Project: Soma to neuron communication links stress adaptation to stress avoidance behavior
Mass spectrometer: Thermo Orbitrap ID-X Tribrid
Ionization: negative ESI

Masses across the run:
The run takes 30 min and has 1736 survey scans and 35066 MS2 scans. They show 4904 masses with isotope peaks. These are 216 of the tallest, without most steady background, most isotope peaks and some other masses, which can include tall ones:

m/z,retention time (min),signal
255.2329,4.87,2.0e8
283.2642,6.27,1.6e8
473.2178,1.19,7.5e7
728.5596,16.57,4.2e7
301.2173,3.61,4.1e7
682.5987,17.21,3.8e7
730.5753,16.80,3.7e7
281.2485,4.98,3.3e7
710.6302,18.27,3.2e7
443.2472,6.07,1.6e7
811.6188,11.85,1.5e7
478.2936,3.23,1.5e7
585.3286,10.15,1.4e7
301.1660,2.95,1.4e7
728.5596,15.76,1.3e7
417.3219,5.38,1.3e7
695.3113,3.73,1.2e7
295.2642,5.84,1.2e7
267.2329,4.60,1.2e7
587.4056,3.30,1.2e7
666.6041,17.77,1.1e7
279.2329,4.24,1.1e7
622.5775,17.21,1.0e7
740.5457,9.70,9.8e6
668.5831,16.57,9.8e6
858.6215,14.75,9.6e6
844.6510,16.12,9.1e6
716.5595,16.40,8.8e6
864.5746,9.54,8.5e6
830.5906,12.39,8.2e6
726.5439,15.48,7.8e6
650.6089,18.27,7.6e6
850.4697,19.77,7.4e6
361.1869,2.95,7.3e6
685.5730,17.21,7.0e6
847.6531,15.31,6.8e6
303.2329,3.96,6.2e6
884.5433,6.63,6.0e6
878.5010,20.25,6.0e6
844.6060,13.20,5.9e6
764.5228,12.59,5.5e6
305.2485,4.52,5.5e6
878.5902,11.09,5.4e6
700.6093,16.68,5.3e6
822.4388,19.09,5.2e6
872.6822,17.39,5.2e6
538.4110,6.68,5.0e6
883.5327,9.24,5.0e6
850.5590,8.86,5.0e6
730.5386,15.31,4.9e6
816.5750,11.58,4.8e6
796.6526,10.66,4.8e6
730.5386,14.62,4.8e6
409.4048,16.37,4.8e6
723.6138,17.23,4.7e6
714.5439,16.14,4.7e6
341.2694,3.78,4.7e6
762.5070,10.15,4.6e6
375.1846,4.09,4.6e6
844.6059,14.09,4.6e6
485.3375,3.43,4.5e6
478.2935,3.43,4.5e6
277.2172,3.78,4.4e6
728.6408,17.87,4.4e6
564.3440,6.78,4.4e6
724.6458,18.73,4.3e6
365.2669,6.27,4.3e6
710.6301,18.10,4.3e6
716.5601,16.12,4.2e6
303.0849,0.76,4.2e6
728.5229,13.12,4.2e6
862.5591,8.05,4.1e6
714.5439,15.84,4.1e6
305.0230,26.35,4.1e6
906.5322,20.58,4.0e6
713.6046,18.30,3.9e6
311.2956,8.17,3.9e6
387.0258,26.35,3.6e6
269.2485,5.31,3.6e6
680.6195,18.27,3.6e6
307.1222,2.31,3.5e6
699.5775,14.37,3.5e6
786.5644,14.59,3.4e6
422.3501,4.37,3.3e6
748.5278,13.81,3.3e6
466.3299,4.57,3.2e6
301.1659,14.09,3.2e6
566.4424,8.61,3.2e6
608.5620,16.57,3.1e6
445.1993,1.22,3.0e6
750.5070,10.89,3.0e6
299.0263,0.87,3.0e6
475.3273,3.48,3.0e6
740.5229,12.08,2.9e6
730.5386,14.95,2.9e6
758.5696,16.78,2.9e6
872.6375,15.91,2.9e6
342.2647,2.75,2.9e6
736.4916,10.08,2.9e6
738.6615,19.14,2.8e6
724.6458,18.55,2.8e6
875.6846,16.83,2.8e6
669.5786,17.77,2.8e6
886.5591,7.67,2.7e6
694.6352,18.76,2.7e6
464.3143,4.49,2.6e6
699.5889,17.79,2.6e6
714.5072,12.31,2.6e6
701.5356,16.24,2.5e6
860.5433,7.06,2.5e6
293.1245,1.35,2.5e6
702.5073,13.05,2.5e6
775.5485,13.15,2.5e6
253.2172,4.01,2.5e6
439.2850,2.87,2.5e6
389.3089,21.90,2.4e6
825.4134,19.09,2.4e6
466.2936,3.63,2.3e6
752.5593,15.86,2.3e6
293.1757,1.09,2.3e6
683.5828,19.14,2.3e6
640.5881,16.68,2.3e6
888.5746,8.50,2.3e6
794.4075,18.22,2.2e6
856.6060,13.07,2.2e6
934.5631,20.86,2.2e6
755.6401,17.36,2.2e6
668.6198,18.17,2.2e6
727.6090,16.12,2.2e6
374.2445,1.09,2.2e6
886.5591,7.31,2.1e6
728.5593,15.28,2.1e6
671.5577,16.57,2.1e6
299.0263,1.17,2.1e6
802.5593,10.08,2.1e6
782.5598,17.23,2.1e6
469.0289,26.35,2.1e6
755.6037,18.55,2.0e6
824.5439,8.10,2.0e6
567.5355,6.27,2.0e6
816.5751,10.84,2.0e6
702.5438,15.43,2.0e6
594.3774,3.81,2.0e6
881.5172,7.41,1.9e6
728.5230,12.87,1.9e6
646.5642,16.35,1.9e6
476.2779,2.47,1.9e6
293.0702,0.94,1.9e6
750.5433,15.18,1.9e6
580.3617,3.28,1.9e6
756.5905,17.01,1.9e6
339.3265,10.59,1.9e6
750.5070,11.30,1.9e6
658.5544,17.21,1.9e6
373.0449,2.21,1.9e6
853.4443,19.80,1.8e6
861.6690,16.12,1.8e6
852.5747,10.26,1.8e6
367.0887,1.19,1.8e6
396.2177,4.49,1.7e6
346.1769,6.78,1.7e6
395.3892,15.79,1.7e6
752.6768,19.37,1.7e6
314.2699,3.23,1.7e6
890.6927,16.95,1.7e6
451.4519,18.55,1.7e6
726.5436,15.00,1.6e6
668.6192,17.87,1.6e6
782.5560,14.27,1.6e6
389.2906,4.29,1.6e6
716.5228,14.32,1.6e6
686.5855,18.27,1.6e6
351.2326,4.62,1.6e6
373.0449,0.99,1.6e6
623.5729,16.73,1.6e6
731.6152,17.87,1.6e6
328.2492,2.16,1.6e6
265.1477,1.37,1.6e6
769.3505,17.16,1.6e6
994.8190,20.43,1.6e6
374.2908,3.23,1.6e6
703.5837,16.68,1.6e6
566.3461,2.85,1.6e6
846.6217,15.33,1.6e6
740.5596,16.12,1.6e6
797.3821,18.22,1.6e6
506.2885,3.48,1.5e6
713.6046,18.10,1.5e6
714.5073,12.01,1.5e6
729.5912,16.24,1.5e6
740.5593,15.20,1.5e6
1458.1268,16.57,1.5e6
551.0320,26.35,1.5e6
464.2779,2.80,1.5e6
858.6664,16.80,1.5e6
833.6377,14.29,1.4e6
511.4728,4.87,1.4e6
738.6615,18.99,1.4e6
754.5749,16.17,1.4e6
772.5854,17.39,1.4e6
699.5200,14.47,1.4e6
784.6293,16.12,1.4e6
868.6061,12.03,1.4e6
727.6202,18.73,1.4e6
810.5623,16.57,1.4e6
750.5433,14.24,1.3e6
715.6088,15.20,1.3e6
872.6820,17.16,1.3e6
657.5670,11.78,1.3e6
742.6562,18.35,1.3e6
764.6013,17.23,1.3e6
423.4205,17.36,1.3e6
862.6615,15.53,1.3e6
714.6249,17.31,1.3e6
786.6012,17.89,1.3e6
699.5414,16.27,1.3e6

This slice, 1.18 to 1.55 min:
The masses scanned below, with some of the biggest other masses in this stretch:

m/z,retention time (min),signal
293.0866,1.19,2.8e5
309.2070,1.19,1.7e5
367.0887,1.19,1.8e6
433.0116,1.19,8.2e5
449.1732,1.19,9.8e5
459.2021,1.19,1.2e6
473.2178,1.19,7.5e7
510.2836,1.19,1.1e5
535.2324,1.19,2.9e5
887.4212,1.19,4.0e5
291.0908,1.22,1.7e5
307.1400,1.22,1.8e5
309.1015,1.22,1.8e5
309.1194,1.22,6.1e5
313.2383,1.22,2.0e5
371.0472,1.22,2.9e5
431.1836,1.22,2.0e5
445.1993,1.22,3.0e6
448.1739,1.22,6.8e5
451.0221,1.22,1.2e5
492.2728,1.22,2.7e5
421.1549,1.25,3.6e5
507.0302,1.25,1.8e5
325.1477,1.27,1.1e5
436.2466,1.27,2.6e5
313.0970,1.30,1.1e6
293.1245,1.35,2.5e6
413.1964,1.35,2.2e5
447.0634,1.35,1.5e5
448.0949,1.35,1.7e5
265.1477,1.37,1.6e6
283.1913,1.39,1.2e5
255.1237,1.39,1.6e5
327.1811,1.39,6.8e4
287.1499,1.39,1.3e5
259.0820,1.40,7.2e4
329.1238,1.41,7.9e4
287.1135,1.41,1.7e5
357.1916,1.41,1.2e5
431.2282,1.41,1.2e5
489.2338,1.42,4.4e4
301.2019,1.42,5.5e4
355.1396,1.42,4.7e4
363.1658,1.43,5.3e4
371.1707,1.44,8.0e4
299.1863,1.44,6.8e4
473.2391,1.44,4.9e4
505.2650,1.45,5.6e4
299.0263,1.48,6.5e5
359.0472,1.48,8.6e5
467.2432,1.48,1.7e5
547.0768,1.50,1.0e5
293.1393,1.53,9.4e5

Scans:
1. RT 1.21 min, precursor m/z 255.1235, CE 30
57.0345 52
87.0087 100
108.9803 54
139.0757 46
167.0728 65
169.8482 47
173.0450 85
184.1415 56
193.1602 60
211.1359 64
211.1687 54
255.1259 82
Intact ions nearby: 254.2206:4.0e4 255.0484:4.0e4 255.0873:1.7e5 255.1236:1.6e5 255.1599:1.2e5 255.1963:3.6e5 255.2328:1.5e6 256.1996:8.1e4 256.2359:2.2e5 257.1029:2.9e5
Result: Ion formula probably C13H19O5-. The spectrum may be mixed.

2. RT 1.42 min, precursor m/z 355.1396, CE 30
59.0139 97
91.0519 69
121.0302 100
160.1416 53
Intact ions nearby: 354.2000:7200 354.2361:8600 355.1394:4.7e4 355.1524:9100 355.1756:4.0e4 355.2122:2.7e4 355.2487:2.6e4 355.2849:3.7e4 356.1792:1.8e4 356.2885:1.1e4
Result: The ion is C17H23O8-.
Peaks:
- 59.0139 = C2H3O2-
- 121.0302 = C7H5O2-

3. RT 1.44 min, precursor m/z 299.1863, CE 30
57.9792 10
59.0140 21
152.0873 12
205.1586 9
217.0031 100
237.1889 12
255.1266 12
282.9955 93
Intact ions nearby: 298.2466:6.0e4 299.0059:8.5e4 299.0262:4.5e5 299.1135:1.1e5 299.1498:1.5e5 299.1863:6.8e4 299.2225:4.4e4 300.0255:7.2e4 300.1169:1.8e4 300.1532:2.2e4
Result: Ion formula probably C16H27O5-. Another ion of the same compound would help confirm this. The spectrum may be mixed.

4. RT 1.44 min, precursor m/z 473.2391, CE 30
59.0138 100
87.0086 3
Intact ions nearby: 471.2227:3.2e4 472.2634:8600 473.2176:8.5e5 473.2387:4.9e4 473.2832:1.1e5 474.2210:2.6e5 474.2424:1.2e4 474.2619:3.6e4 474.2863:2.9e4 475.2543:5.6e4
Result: Ion formula probably C23H37O10-. Another ion of the same compound would help confirm this. The spectrum may be mixed.
Peaks:
- 59.0138 = C2H3O2-

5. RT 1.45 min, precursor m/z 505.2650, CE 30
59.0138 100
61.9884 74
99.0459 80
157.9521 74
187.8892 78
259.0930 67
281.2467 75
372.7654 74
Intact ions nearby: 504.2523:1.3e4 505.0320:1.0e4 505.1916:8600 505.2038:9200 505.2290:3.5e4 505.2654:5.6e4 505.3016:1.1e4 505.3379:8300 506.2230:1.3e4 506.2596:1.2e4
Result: Ion formula probably C24H41O11-. Some main peaks are unassigned, so the spectrum may be mixed. The spectrum may be mixed.

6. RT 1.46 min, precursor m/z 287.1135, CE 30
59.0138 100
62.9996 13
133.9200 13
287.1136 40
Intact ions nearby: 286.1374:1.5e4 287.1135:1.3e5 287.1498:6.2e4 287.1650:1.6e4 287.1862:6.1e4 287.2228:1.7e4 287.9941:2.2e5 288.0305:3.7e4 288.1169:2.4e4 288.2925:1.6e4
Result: Ion formula probably C13H19O7-. The spectrum may be mixed.
Peaks:
- 59.0138 = C2H3O2-
- 287.1136 = C13H19O7- precursor

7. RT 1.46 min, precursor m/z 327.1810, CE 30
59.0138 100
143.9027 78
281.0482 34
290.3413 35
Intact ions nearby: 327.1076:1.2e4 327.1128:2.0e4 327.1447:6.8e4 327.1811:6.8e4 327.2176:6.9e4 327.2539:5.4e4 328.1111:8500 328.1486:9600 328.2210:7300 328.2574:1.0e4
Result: The ion is C17H27O6-. The spectrum may be mixed.

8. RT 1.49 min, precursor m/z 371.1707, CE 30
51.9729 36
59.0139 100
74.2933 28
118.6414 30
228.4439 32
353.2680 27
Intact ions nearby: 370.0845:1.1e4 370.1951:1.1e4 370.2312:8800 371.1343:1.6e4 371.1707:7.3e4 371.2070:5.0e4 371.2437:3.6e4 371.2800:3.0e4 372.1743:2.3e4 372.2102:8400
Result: Ion formula probably C18H27O8-. Some main peaks are unassigned, so the spectrum may be mixed. The spectrum may be mixed.

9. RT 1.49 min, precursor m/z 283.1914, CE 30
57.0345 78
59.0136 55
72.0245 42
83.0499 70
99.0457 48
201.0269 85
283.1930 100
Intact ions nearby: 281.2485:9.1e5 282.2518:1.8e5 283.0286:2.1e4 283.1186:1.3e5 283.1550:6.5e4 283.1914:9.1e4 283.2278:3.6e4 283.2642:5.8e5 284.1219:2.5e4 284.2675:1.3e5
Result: The ion is C16H27O4-. This scan alone may not settle the call. The spectrum may be mixed.
Peaks:
- 57.0345 = C3H5O-
- 59.0136 = C2H3O2-
- 83.0499 = C5H7O-
- 99.0457 = C5H7O2- (C11H20O2 lost)
- 283.1930 = C16H27O4- precursor

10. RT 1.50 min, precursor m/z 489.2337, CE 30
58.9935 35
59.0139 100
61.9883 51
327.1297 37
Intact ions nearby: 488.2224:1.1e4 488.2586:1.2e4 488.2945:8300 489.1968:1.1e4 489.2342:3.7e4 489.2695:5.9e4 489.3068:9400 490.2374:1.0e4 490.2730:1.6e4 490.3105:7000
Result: Ion formula probably C23H37O11-. Another ion of the same compound would help confirm this. The spectrum may be mixed.
Peaks:
- 59.0139 = C2H3O2-
- 327.1297 = C12H23O10- (C11H14O lost)

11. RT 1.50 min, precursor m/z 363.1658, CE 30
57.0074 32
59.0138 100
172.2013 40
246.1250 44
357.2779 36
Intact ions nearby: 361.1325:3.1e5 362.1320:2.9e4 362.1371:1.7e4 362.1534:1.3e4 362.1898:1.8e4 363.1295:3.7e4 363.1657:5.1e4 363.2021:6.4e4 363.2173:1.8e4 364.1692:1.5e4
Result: Ion formula probably C16H27O9-. This scan alone may not settle the call. The spectrum may be mixed.

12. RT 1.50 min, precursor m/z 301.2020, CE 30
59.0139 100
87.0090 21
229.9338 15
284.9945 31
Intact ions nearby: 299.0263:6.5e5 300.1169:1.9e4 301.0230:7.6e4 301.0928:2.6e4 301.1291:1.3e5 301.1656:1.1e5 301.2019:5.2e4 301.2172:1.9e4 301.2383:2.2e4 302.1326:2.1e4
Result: The ion is C16H29O5-. This scan alone may not settle the call. The spectrum may be mixed.
Peaks:
- 59.0139 = C2H3O2-
- 87.0090 = C3H3O3-

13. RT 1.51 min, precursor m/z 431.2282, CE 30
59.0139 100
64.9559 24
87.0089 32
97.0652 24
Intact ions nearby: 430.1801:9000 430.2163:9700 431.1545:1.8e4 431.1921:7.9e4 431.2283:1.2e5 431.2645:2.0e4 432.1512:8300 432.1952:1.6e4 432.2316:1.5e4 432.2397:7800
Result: Ion formula probably C21H35O9-. The spectrum may be mixed.
Peaks:
- 59.0139 = C2H3O2-
- 87.0089 = C3H3O3-
- 97.0652 = C6H9O-

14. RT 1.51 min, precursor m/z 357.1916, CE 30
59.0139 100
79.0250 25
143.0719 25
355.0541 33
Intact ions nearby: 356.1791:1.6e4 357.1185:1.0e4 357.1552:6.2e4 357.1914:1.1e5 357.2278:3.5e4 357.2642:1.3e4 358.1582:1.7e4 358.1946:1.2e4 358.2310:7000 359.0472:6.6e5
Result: The ion is C18H29O7-.
Peaks:
- 59.0139 = C2H3O2-
- 143.0719 = C7H11O3-

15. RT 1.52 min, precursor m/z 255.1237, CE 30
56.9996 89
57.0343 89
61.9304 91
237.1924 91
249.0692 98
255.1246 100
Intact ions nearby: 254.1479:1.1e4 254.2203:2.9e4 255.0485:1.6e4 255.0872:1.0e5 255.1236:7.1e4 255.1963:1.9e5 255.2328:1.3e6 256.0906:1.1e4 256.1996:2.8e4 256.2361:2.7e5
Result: The ion is C13H19O5-. This scan alone may not settle the call. The spectrum may be mixed.

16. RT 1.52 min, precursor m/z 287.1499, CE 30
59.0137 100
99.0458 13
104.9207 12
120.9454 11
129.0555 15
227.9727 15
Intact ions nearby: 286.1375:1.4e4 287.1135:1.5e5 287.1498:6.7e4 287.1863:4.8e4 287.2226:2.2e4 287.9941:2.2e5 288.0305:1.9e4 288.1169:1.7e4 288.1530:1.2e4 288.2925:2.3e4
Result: Ion formula probably C14H23O6-. The spectrum may be mixed.
Peaks:
- 59.0137 = C2H3O2-
- 99.0458 = C5H7O2- (C9H16O4 lost)
- 129.0555 = C6H9O3- (C8H14O3 lost)

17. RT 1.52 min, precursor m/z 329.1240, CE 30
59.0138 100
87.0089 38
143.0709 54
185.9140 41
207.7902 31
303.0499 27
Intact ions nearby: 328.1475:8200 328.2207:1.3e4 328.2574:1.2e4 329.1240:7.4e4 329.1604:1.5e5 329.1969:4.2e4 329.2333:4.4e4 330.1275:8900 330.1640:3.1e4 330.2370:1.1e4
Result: Ion formula probably C15H21O8-. This scan alone may not settle the call. The spectrum may be mixed.
Peaks:
- 59.0138 = C2H3O2-
- 87.0089 = C3H3O3-
- 143.0709 = C7H11O3- (C8H10O5 lost)

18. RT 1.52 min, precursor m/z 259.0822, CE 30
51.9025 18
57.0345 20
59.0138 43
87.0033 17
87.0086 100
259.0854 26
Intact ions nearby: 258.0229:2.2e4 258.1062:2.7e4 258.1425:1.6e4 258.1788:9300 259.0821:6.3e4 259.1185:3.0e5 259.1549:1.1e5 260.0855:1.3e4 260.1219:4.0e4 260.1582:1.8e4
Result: Ion formula probably C11H15O7-. The spectrum may be mixed.
Peaks:
- 57.0345 = C3H5O-
- 59.0138 = C2H3O2-
- 87.0086 = C3H3O3- (C8H12O4 lost)
- 259.0854 = C11H15O7- precursor

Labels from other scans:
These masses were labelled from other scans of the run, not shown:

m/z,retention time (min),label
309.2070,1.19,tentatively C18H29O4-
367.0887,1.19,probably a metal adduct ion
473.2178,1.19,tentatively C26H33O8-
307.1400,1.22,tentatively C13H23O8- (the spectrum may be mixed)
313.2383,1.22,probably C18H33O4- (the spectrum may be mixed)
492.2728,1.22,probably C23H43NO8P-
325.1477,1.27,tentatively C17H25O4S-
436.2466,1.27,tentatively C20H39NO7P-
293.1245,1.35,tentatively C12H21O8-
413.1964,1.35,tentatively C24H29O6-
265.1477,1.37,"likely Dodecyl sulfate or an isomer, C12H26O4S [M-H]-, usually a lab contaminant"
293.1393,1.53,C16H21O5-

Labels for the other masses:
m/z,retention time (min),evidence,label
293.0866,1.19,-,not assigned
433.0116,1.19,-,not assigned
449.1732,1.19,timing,probably [M+Cl]- of the molecule that gives 473.2178 (tentatively C24H30O6)
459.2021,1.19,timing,probably [M+HCOO]- of the molecule that gives 473.2178 (tentatively C24H30O6)
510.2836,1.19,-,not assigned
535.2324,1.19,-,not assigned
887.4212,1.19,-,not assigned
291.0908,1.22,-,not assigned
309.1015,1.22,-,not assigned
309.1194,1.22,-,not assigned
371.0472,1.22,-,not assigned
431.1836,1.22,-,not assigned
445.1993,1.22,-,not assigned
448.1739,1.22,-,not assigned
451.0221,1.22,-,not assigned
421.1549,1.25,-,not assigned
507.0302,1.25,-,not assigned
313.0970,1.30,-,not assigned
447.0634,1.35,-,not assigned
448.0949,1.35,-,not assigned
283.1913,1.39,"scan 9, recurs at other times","probably C16H27O4- (the spectrum may be mixed) (perhaps background, or a peak's tail)"
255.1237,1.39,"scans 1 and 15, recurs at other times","tentatively C13H19O5- (the spectrum may be mixed) (perhaps background, or a peak's tail)"
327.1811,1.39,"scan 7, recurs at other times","probably C17H27O6- (the spectrum may be mixed) (perhaps background, or a peak's tail)"
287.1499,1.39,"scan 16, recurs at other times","tentatively C14H23O6- (the spectrum may be mixed) (perhaps background, or a peak's tail)"
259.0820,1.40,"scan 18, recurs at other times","tentatively C11H15O7- (the spectrum may be mixed) (perhaps background, or a peak's tail)"
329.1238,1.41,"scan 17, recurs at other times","tentatively C15H21O8- (the spectrum may be mixed) (perhaps background, or a peak's tail)"
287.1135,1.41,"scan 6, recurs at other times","tentatively C13H19O7- (the spectrum may be mixed) (perhaps background, or a peak's tail)"
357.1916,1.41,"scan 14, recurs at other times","C18H29O7- (perhaps background, or a peak's tail)"
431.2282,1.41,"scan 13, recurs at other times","tentatively C21H35O9- (the spectrum may be mixed) (perhaps background, or a peak's tail)"
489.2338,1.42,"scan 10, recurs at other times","tentatively C23H37O11- (the spectrum may be mixed) (perhaps background, or a peak's tail)"
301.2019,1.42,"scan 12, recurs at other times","probably C16H29O5- (the spectrum may be mixed) (perhaps background, or a peak's tail)"
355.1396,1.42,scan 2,C17H23O8-
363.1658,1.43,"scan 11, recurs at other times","tentatively C16H27O9- (the spectrum may be mixed) (perhaps background, or a peak's tail)"
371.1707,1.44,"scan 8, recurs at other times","tentatively C18H27O8- (the spectrum may be mixed) (perhaps background, or a peak's tail)"
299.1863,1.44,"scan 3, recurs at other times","tentatively C16H27O5- (the spectrum may be mixed) (perhaps background, or a peak's tail)"
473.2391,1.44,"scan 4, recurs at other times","tentatively C23H37O10- (the spectrum may be mixed) (perhaps background, or a peak's tail)"
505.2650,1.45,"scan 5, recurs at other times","tentatively C24H41O11- (the spectrum may be mixed) (perhaps background, or a peak's tail)"
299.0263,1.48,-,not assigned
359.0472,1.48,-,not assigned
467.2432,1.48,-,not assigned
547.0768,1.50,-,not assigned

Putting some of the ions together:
- At 1.19 min, 3 masses probably come from one molecule, C24H30O6: 473.2178 [M+CH3COO]-, 459.2021 [M+HCOO]- and 449.1732 [M+Cl]-.